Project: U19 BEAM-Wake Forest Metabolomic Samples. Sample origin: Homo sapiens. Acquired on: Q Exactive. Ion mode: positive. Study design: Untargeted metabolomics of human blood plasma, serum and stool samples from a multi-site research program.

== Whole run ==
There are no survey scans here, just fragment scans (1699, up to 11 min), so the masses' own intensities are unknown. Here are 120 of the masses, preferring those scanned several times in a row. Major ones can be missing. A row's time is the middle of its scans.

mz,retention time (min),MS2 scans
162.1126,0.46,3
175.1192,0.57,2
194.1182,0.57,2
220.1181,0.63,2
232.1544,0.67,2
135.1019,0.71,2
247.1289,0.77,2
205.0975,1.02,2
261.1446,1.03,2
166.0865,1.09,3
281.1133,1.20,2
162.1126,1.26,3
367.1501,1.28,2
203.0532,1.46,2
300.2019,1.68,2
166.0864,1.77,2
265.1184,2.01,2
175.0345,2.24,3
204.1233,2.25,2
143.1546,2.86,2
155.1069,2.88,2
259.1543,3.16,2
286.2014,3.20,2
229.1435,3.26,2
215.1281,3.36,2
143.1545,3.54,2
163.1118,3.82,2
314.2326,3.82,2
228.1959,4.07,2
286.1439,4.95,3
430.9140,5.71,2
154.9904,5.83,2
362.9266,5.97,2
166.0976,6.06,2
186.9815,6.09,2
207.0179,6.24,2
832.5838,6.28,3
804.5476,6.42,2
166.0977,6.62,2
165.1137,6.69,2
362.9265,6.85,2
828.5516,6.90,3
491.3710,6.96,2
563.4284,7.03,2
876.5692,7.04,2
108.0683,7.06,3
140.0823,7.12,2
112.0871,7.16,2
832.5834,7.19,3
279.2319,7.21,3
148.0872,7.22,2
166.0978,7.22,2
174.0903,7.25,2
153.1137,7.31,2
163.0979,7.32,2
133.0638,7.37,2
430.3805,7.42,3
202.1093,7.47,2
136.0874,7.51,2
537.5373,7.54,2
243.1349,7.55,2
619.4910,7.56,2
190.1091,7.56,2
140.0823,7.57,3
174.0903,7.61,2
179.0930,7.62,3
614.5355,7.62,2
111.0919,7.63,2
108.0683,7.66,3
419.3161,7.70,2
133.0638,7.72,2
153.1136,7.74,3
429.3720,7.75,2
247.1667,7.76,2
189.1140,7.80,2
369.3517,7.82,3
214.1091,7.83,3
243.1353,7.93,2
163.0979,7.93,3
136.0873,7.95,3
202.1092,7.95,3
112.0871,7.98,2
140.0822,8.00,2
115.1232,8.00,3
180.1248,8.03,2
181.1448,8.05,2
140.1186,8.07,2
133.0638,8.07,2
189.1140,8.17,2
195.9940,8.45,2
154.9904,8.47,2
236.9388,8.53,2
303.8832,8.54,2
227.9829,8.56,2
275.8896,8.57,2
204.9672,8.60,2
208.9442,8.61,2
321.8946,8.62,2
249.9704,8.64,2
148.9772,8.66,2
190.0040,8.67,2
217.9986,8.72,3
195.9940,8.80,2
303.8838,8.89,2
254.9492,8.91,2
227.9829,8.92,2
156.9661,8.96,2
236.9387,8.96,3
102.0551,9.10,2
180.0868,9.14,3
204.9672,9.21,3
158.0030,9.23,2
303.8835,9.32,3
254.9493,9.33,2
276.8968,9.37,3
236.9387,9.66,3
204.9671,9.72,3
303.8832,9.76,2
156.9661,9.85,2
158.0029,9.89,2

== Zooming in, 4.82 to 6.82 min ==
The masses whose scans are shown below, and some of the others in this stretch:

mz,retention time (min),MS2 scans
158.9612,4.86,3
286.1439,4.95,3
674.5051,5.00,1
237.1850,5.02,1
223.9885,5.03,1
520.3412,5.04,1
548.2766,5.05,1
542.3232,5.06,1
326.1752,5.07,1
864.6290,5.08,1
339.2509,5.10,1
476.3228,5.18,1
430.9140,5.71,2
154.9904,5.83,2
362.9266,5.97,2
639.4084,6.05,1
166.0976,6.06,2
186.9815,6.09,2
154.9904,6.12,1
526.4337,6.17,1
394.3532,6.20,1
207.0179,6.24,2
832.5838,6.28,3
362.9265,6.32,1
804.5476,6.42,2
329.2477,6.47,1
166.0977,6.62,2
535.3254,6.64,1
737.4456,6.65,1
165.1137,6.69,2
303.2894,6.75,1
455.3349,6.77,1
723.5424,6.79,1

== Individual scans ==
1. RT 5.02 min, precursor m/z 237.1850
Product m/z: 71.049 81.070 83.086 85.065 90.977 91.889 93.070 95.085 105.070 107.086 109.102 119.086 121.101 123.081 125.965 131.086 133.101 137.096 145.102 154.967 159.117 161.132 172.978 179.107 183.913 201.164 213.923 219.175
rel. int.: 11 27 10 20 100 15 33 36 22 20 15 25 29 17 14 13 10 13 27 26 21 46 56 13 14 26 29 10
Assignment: Ion formula C15H25O2+; adduct and structure open. Confidence 1.00.
Peaks:
219.175 C15H23O+ (loss of H2O)
201.164 C15H21+ (loss of 2 H2O)
179.107 C11H15O2+ (loss of C4H10)
161.132 C12H17+ (loss of C3H8O2)
159.117 C12H15+
137.096 C9H13O+
133.101 C10H13+
123.081 C8H11O+
121.101 C9H13+
119.086 C9H11+
109.102 C8H13+
107.086 C8H11+
105.070 C8H9+
95.085 C7H11+
93.070 C7H9+
85.065 C5H9O+
83.086 C6H11+
81.070 C6H9+
71.049 C4H7O+

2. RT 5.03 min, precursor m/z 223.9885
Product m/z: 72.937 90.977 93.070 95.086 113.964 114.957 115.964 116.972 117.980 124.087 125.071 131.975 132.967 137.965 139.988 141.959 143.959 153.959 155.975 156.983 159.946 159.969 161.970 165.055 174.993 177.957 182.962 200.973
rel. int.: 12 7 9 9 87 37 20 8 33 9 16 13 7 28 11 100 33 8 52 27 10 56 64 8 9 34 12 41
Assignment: Likely inorganic or metal-containing ion. Confidence 0.80.

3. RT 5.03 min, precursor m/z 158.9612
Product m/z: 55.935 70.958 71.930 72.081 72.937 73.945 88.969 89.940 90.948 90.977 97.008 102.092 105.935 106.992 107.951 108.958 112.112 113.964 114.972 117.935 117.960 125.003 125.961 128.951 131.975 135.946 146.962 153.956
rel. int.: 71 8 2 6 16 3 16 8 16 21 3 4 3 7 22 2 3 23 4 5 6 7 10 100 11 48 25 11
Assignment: Likely inorganic or metal-containing ion. Confidence 0.80.

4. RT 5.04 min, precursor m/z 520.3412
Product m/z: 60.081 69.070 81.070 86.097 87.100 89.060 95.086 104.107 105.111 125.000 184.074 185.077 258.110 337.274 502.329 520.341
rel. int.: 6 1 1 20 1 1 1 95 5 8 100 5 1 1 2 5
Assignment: Lipid: LPC 18:2 (C26H50NO7P, [M+H]+).
Peaks:
520.341 C26H51NO7P+ (precursor)
184.074 C5H15NO4P+
125.000 C2H6O4P+
104.107 C5H14NO+
86.097 C5H12N+
60.081 C3H10N+

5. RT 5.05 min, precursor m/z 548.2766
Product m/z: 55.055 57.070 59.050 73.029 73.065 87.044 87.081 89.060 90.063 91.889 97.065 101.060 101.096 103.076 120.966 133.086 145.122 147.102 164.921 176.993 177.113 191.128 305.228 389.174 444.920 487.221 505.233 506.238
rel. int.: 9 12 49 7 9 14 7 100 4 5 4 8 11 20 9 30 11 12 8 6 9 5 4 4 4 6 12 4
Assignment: A weak lead: LPE 22:6, C27H44NO7P, [M+Na]+. Confidence 0.57.
Peaks:
505.233 C25H39NaO7P+ (loss of C2H5N)
191.128 C9H19O4+
176.993 C3H7NaO5P+
147.102 C7H15O3+
145.122 C8H17O2+
103.076 C5H11O2+
101.096 C6H13O+
101.060 C5H9O2+
87.081 C5H11O+
87.044 C4H7O2+
73.065 C4H9O+
73.029 C3H5O2+
59.050 C3H7O+
57.070 C4H9+
55.055 C4H7+

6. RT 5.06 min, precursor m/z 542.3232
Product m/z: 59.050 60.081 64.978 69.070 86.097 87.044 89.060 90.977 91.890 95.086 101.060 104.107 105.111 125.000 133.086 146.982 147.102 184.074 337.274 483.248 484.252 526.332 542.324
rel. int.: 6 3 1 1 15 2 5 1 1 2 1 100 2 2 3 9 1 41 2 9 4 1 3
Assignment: Appears at about the same time as scan 4, and together they fit one molecule, C26H50NO7P, as [M+H]+ there and [M+Na]+ here. Going by this scan only: Likely the lipid LPC 20:5 (C28H48NO7P, [M+H]+). Confidence 0.77.
Peaks:
542.324 C28H49NO7P+ (precursor)
184.074 C5H15NO4P+
104.107 C5H14NO+
86.097 C5H12N+
59.050 C3H7O+

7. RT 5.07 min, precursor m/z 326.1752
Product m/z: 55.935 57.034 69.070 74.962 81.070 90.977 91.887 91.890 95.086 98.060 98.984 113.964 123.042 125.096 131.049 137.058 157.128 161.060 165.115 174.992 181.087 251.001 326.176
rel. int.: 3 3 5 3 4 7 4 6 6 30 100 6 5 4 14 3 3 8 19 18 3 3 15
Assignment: Ion formula C20H24NO3+; adduct and structure open. A better scan would help confirm this. Much of the strong signal is not assigned to this ion.

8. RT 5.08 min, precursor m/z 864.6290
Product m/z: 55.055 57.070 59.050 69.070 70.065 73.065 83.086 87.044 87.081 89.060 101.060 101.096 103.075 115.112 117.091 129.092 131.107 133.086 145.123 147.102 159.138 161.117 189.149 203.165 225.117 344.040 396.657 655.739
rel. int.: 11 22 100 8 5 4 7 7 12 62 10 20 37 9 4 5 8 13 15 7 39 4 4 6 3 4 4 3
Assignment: Tentative composition C42H90NO16+. Confidence 0.59.
Peaks:
203.165 C11H23O3+
159.138 C9H19O2+
147.102 C7H15O3+
145.123 C8H17O2+
133.086 C6H13O3+
131.107 C7H15O2+
129.092 C7H13O2+
117.091 C6H13O2+
115.112 C7H15O+
103.075 C5H11O2+
101.096 C6H13O+
101.060 C5H9O2+
89.060 C4H9O2+
87.081 C5H11O+
87.044 C4H7O2+
83.086 C6H11+
73.065 C4H9O+
69.070 C5H9+
59.050 C3H7O+
57.070 C4H9+
55.055 C4H7+

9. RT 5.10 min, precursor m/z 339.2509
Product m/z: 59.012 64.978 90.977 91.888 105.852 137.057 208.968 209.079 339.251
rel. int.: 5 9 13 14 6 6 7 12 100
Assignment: Ion formula C18H36NaO4+; adduct and structure open. A better scan would help confirm this.

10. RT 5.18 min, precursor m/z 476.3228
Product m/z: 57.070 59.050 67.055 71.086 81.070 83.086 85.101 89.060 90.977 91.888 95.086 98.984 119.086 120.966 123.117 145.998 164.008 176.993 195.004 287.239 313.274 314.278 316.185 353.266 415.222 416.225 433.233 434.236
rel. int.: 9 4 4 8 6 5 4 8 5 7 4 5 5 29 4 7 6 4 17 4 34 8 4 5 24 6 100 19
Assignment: Small ions: 89.060 C4H9O2+, 83.086 C6H11+, 81.070 C6H9+, 71.086 C5H11+, 57.070 C4H9+.

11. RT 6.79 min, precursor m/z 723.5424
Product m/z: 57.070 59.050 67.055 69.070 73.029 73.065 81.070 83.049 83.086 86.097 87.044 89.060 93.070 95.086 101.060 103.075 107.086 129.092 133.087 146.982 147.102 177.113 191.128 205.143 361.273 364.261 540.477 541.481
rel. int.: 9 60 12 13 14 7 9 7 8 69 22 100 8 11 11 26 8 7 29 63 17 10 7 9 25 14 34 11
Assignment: Ion C39H77N2NaO6P+, likely [M+Na]+ of C39H77N2O6P; structure open. A better scan would help confirm this. Confidence 0.90.
Peaks:
540.477 C34H63NNaO2+
361.273 C23H37O3+
147.102 C7H15O3+
146.982 C2H5NaO4P+
129.092 C7H13O2+
107.086 C8H11+
103.075 C5H11O2+
101.060 C5H9O2+
95.086 C7H11+
93.070 C7H9+
87.044 C4H7O2+
86.097 C5H12N+
83.086 C6H11+
83.049 C5H7O+
81.070 C6H9+
73.065 C4H9O+
73.029 C3H5O2+
69.070 C5H9+
67.055 C5H7+
59.050 C3H7O+
57.070 C4H9+

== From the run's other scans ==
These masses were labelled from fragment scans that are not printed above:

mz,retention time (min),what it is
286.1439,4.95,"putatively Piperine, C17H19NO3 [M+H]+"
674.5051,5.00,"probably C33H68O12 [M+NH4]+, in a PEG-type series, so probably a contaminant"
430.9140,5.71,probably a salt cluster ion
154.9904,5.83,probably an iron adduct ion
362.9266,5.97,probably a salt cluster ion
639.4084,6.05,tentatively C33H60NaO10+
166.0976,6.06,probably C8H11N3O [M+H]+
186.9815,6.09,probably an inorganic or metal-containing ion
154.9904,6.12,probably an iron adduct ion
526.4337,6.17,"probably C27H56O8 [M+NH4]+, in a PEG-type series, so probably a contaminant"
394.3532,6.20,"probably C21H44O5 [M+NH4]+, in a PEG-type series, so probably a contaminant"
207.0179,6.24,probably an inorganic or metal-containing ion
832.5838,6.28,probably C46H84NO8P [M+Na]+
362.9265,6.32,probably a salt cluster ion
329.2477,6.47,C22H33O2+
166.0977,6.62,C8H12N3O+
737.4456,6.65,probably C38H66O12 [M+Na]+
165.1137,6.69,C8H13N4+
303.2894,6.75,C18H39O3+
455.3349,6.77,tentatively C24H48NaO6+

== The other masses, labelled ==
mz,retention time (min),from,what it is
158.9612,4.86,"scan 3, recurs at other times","probably an inorganic or metal-containing ion (perhaps background, or a peak's tail)"
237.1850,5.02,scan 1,C15H25O2+
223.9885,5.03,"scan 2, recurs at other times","probably an inorganic or metal-containing ion (perhaps background, or a peak's tail)"
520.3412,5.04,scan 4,"LPC 18:2, C26H50NO7P [M+H]+"
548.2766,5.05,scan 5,"tentatively LPE 22:6, C27H44NO7P [M+Na]+"
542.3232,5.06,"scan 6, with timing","likely LPC 20:5, C28H48NO7P [M+H]+, though it may just be [M+Na]+ of the molecule that gives 520.3412 (LPC 18:2)"
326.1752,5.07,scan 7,probably C20H24NO3+ (the spectrum may be mixed)
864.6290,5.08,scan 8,tentatively C42H90NO16+
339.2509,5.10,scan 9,probably C18H36NaO4+
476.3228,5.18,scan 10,not assigned
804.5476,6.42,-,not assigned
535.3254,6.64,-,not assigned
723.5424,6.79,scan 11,probably C39H77N2O6P [M+Na]+